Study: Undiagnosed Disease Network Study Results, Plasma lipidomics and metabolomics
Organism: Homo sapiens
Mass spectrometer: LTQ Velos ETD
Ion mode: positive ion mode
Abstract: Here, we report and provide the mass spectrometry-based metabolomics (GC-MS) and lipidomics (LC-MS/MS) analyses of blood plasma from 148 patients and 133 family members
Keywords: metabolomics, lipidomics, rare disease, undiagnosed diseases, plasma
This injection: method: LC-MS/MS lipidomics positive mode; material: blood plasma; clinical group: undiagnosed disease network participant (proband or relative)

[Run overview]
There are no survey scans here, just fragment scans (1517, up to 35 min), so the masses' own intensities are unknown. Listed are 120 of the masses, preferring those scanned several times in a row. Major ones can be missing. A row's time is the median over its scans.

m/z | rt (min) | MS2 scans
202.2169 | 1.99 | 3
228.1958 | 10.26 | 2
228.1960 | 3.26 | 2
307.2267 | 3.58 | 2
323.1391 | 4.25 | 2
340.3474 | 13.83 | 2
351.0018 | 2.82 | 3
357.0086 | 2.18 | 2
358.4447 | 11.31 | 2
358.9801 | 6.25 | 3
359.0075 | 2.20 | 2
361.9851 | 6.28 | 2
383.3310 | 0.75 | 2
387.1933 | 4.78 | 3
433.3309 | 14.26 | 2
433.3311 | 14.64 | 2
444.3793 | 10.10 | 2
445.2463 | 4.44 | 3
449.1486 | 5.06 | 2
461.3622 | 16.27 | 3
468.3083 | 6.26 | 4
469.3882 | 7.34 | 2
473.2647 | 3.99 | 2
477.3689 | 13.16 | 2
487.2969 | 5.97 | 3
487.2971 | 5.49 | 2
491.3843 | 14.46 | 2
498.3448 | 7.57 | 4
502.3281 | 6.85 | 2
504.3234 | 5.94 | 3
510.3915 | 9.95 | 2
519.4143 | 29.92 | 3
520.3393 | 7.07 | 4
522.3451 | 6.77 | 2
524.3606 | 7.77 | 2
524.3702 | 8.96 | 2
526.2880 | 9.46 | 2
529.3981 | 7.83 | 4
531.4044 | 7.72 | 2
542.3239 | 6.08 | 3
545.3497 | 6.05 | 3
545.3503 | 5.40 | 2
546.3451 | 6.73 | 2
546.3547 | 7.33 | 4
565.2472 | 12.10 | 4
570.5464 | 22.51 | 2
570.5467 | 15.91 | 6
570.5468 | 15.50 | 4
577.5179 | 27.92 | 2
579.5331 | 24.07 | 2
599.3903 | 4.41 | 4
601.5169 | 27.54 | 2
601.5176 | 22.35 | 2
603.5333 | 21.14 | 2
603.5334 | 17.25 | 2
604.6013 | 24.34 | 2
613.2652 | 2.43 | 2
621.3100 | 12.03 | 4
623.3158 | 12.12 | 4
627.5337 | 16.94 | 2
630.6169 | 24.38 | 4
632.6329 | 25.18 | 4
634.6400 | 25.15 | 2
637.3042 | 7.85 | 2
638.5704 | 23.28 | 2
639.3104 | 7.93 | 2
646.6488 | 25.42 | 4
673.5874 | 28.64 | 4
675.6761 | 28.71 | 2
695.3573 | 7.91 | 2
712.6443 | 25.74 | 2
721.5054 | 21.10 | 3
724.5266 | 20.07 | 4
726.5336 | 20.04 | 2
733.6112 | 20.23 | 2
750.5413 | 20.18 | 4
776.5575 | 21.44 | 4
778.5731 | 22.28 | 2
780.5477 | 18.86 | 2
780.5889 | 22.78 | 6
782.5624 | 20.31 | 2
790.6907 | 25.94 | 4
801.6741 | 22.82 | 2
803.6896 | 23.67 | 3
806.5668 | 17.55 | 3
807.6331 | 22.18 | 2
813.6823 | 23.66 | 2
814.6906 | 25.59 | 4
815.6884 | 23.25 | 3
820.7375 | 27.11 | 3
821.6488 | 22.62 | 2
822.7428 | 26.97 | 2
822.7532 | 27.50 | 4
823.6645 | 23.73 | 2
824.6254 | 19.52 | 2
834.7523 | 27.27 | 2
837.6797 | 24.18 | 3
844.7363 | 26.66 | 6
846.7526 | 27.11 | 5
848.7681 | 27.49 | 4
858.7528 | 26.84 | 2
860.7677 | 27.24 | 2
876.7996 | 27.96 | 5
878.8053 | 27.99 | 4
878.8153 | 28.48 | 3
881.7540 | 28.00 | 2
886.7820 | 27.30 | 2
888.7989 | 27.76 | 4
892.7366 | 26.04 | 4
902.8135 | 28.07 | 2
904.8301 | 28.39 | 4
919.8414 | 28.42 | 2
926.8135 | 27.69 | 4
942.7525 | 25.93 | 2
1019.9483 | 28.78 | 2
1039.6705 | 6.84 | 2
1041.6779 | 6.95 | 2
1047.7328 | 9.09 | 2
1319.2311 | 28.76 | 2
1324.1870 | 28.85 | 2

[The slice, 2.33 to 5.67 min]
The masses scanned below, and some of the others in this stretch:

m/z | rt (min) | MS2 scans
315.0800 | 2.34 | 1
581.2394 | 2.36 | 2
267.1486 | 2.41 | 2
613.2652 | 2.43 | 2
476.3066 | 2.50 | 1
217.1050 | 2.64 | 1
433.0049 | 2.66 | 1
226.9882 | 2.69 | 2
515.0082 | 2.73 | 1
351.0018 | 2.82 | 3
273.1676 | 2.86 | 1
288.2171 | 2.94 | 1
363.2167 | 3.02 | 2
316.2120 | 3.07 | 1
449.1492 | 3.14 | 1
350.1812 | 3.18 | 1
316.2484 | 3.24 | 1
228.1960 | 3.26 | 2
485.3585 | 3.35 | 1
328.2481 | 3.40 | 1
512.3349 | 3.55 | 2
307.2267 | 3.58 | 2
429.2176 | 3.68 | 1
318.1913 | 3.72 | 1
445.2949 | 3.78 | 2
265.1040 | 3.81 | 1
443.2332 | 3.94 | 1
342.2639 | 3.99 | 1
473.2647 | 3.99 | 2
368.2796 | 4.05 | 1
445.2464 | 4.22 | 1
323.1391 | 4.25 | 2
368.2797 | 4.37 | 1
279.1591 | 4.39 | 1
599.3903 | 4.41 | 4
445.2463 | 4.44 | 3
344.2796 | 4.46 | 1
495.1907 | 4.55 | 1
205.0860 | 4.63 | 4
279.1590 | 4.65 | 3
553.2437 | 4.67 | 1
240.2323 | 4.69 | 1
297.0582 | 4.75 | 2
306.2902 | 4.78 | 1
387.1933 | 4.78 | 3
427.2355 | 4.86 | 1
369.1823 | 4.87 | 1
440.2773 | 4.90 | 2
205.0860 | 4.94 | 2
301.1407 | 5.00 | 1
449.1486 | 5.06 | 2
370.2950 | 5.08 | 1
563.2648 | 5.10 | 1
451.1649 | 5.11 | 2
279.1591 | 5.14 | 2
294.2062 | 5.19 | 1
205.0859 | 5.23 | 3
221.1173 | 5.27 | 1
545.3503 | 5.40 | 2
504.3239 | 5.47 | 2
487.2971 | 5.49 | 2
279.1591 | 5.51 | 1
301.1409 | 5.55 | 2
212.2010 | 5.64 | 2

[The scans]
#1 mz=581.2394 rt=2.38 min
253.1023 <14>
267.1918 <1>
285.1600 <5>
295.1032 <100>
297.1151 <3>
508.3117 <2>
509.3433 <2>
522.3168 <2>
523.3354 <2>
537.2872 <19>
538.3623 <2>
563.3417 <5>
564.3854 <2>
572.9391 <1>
Ion formula probably C33H33N4O6+. Class: Tetrapyrroles and derivatives. A better scan would help confirm this.
Assigned peaks:
m/z 295.1032 C12H15N4O5+
m/z 285.1600 C17H21N2O2+
m/z 253.1023 C20H13+

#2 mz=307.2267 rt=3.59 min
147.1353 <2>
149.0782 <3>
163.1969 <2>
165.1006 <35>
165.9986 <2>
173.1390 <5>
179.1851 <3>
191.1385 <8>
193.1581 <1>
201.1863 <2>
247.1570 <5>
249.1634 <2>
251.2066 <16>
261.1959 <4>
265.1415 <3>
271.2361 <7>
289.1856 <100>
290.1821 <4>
The ion is C19H31O3+. A better scan would help confirm this. Much of the strong signal is not assigned to this ion.

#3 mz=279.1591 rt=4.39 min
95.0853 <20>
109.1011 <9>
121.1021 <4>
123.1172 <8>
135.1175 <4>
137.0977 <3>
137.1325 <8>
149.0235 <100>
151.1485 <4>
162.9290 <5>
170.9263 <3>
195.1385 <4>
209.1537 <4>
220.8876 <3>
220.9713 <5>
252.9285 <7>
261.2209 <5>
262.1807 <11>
C16H23O4+; most likely C16H22O4 as [M+H]+. No structure assigned. Class: Benzene and substituted derivatives.
Assigned peaks:
m/z 209.1537 C13H21O2+ (loss of C3H2O2)
m/z 149.0235 C8H5O3+
m/z 137.1325 C10H17+
m/z 135.1175 C10H15+
m/z 123.1172 C9H15+
m/z 121.1021 C9H13+
m/z 109.1011 C8H13+
m/z 95.0853 C7H11+

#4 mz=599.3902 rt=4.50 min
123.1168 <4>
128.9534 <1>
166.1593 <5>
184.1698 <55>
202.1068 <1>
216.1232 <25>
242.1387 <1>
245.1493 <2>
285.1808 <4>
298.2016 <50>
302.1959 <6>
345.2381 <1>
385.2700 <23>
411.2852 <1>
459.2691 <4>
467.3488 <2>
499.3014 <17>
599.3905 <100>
Candidate ion formulas, none certain: C31H55N2O9+, score 0.23. By mass alone: 166.1593 C11H20N+, 123.1168 C9H15+.

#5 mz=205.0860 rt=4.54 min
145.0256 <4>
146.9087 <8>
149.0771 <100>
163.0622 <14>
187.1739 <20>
Ion formula probably C12H13O3+. A better scan would help confirm this. Much of the strong signal is not assigned to this ion.

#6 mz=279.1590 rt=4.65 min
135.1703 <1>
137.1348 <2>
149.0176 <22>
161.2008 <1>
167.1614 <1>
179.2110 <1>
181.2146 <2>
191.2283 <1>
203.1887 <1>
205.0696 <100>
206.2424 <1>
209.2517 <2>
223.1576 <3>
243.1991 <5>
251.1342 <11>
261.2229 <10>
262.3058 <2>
The ion is C16H23O4+. A better scan would help confirm this. Much of the strong signal is not assigned to this ion.

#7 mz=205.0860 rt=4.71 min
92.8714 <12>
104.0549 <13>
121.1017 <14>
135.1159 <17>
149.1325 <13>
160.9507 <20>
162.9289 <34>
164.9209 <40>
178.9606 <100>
Reads as inorganic or metal-containing ion.

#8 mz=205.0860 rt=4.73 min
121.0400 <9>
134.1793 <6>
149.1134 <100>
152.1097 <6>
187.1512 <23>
Ion formula probably C12H13O3+. A better scan would help confirm this. Much of the strong signal is not assigned to this ion.

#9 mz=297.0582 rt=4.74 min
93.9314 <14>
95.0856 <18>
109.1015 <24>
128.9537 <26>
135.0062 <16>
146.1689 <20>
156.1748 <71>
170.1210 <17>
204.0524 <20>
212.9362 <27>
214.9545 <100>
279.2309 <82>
Neutral losses: C6H10O5 to 135.0062. By mass alone: 95.0856 C7H11+.

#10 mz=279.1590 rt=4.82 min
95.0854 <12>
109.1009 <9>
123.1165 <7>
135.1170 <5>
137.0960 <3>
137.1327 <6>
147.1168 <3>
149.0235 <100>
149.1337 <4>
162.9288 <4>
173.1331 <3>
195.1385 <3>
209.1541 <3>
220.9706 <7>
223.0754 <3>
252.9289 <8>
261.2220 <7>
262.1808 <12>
C16H23O4+; most likely C16H22O4 as [M+H]+. No structure assigned. Class: Benzene and substituted derivatives.
Assigned peaks:
m/z 149.0235 C8H5O3+
m/z 137.1327 C10H17+
m/z 135.1170 C10H15+
m/z 123.1165 C9H15+
m/z 109.1009 C8H13+
m/z 95.0854 C7H11+

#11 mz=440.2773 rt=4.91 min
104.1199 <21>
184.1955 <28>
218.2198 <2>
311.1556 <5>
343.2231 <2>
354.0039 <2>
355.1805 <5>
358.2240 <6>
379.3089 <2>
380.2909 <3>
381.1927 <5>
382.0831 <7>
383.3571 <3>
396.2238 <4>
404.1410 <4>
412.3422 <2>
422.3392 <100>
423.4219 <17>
The ion is C20H43NO7P+. A better scan would help confirm this. Much of the strong signal is not assigned to this ion.

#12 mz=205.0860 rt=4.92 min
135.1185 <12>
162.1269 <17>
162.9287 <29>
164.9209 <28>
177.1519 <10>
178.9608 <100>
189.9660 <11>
Reads as inorganic or metal-containing ion.

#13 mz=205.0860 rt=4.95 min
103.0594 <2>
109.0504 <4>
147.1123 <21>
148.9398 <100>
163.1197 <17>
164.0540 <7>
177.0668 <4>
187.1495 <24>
Ion formula probably C12H13O3+. A better scan would help confirm this. Much of the strong signal is not assigned to this ion.

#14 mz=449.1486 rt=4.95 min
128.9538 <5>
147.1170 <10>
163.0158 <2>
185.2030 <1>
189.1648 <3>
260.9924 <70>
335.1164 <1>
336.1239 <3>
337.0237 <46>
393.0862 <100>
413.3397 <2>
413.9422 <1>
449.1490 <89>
Candidate ion formulas, none certain: C19H31O8P2+, score 0.35; C20H25N4O6S+, score 0.21. Neutral losses: C4H8 to 393.0862. By mass alone: 147.1170 C11H15+.

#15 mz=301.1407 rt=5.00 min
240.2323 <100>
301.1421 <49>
The ion is C16H22NaO4+. Another ion of the same compound would help confirm this.

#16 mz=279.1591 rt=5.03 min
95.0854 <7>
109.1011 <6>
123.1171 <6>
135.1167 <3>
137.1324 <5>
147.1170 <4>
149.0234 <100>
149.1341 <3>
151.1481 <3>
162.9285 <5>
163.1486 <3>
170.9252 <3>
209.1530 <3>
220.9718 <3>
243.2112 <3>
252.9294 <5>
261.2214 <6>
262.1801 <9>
C16H23O4+; most likely C16H22O4 as [M+H]+. No structure assigned. Class: Benzene and substituted derivatives.
Assigned peaks:
m/z 149.0234 C8H5O3+
m/z 137.1324 C10H17+
m/z 123.1171 C9H15+
m/z 109.1011 C8H13+
m/z 95.0854 C7H11+

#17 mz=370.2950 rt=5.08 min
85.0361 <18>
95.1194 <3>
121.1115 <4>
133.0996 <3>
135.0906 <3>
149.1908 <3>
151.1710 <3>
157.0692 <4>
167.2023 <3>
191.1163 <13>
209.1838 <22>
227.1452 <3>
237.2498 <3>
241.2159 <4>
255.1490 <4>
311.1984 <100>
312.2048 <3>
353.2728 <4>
Ion formula probably C21H40NO4+. A better scan would help confirm this. Much of the strong signal is not assigned to this ion.

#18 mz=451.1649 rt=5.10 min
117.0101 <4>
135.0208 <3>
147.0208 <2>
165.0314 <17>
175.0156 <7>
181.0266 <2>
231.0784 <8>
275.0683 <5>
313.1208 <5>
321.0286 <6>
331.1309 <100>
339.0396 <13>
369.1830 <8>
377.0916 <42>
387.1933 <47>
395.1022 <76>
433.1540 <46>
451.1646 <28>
Candidate ion formulas, none certain: C19H33O8P2+, score 0.14. Neutral losses: C4H8 to 395.1022.

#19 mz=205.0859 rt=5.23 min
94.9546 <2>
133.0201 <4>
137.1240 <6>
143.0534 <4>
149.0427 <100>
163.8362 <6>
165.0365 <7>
Ion formula probably C12H13O3+. A better scan would help confirm this. Much of the strong signal is not assigned to this ion.

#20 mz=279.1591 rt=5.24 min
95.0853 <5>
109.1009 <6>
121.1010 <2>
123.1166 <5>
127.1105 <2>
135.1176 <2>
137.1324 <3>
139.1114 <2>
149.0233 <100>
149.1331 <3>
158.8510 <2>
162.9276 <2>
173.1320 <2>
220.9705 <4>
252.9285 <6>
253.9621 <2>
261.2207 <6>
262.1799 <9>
C16H23O4+; most likely C16H22O4 as [M+H]+. No structure assigned. Class: Benzene and substituted derivatives.
Assigned peaks:
m/z 149.0233 C8H5O3+
m/z 123.1166 C9H15+
m/z 109.1009 C8H13+
m/z 95.0853 C7H11+

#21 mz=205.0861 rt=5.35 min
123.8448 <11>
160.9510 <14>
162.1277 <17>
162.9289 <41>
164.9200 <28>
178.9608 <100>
Reads as inorganic or metal-containing ion.

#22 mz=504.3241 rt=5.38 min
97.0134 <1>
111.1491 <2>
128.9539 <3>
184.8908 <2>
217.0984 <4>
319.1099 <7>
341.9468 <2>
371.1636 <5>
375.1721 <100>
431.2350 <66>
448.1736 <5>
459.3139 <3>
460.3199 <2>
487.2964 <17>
Ion formula probably C29H47NO4P+.
Assigned peaks:
m/z 487.2964 C29H44O4P+ (loss of NH3)
m/z 431.2350 C25H36O4P+ (loss of C4H11N)
m/z 375.1721 C21H28O4P+
m/z 319.1099 C17H20O4P+
Ranked candidates for C29H43O4P [M+NH4]+:
CC(C)(C)c1cc2c(c(C(C)(C)C)c1)OP(=O)(O)Oc1c(cc(C(C)(C)C)cc1C(C)(C)C)C2: 47%
something else: 53%

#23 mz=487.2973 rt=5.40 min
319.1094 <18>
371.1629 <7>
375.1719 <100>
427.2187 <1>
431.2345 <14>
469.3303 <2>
Tentatively CC(C)(C)c1cc2c(c(C(C)(C)C)c1)OP(=O)(O)Oc1c(cc(C(C)(C)C)cc1C(C)(C)C)C2 (C29H43O4P, [M+H]+).
Assigned peaks:
m/z 431.2345 C25H36O4P+ (loss of C4H8)
m/z 375.1719 C21H28O4P+
m/z 319.1094 C17H20O4P+
Ranked candidates for C29H43O4P [M+H]+:
CC(C)(C)c1cc2c(c(C(C)(C)C)c1)OP(=O)(O)Oc1c(cc(C(C)(C)C)cc1C(C)(C)C)C2: 52%
something else: 48%

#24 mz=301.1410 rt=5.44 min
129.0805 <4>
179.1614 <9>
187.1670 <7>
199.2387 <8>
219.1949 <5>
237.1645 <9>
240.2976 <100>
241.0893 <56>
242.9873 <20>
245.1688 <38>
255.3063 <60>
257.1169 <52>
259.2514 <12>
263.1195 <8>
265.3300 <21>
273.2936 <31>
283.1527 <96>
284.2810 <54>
The ion is C16H22NaO4+. Another ion of the same compound would help confirm this. Much of the strong signal is not assigned to this ion.

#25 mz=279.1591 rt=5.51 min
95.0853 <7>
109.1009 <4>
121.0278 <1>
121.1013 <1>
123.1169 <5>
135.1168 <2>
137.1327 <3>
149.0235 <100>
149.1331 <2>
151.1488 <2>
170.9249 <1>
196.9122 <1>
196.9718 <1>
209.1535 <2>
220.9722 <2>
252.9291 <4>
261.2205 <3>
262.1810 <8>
[M+H]+ of C16H22O4; a weak lead is Dibutyl phthalate, CCCCOC(=O)c1ccccc1C(=O)OCCCC or something close to it. Class: Benzene and substituted derivatives.
Assigned peaks:
m/z 149.0235 C8H5O3+
m/z 123.1169 C9H15+
m/z 95.0853 C7H11+

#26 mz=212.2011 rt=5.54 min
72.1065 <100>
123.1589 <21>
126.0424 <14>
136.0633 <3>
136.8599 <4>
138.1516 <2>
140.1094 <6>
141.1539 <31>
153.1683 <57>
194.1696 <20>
Ion formula probably C13H26NO+. A better scan would help confirm this. Much of the strong signal is not assigned to this ion.

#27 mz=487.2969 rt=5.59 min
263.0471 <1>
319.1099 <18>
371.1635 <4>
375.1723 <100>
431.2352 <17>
Tentatively CC(C)(C)c1cc2c(c(C(C)(C)C)c1)OP(=O)(O)Oc1c(cc(C(C)(C)C)cc1C(C)(C)C)C2 (C29H43O4P, [M+H]+). Class: Organic phosphoric acids and derivatives.
Assigned peaks:
m/z 431.2352 C25H36O4P+ (loss of C4H8)
m/z 375.1723 C21H28O4P+
m/z 319.1099 C17H20O4P+
Ranked candidates for C29H43O4P [M+H]+:
CC(C)(C)c1cc2c(c(C(C)(C)C)c1)OP(=O)(O)Oc1c(cc(C(C)(C)C)cc1C(C)(C)C)C2: 52%
something else: 48%

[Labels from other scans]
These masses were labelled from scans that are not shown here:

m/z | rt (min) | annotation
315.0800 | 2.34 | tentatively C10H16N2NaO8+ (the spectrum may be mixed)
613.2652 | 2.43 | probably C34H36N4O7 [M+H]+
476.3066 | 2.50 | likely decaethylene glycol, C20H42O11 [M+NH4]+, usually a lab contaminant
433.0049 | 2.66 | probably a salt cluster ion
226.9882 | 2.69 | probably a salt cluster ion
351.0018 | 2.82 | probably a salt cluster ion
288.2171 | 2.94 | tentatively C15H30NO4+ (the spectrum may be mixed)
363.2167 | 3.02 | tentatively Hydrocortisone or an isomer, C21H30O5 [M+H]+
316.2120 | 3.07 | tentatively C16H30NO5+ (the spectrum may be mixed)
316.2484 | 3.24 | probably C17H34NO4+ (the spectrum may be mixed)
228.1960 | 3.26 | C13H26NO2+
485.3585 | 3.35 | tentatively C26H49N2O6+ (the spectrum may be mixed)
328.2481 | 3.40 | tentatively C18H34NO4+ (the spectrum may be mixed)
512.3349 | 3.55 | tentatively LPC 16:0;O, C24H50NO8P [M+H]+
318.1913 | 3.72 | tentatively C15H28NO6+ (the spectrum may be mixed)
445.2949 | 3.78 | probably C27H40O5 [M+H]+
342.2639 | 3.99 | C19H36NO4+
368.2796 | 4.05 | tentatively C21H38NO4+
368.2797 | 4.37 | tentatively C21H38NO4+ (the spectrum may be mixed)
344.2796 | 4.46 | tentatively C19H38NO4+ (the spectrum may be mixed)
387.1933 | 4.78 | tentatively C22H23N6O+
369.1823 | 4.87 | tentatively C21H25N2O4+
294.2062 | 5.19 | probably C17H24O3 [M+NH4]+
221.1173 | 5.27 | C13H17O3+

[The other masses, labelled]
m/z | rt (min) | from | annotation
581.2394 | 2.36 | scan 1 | tentatively C33H33N4O6+
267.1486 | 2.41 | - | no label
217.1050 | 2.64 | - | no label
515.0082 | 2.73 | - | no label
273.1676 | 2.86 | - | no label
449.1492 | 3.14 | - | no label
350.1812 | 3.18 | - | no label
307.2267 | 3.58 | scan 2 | probably C19H31O3+ (the spectrum may be mixed)
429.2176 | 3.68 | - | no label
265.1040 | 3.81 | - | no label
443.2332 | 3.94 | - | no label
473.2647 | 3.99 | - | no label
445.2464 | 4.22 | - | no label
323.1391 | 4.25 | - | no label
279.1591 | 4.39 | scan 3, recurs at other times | probably C16H22O4 [M+H]+ (perhaps background, or a peak's tail)
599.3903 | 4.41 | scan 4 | no label
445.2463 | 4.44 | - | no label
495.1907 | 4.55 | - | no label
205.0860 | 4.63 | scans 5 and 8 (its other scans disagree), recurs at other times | tentatively C12H13O3+ (the spectrum may be mixed) (perhaps background, or a peak's tail)
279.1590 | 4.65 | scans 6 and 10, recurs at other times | probably C16H22O4 [M+H]+ (perhaps background, or a peak's tail)
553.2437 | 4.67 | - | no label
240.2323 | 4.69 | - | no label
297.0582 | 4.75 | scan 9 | no label
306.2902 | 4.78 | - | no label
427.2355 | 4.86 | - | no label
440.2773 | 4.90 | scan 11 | probably C20H43NO7P+ (the spectrum may be mixed)
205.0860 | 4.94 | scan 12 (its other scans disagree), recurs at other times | probably an inorganic or metal-containing ion (perhaps background, or a peak's tail)
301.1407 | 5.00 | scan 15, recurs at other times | probably C16H22NaO4+ (perhaps background, or a peak's tail)
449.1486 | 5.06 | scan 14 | no label
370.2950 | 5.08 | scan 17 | tentatively C21H40NO4+ (the spectrum may be mixed)
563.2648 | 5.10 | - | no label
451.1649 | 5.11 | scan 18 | no label
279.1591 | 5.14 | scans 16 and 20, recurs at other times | probably C16H22O4 [M+H]+ (perhaps background, or a peak's tail)
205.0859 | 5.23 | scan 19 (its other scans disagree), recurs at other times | tentatively C12H13O3+ (the spectrum may be mixed) (perhaps background, or a peak's tail)
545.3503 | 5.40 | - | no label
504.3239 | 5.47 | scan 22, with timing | probably [M+NH4]+ of the molecule that gives 487.2971 (C29H43O4P), usually a lab contaminant
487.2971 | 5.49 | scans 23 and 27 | tentatively CC(C)(C)c1cc2c(c(C(C)(C)C)c1)OP(=O)(O)Oc1c(cc(C(C)(C)C)cc1C(C)(C)C)C2, C29H43O4P [M+H]+, usually a lab contaminant
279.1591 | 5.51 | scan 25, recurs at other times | tentatively Dibutyl phthalate or an isomer, C16H22O4 [M+H]+, usually a lab contaminant (perhaps background, or a peak's tail)
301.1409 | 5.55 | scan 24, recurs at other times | probably C16H22NaO4+ (the spectrum may be mixed) (perhaps background, or a peak's tail)
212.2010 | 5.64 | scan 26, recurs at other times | tentatively C13H26NO+ (the spectrum may be mixed) (perhaps background, or a peak's tail)

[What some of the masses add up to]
- At 5.49 min, 2 masses probably come from one molecule, tentatively CC(C)(C)c1cc2c(c(C(C)(C)C)c1)OP(=O)(O)Oc1c(cc(C(C)(C)C)cc1C(C)(C)C)C2 (C29H43O4P), usually a lab contaminant: 487.2971 [M+H]+ and 504.3239 [M+NH4]+.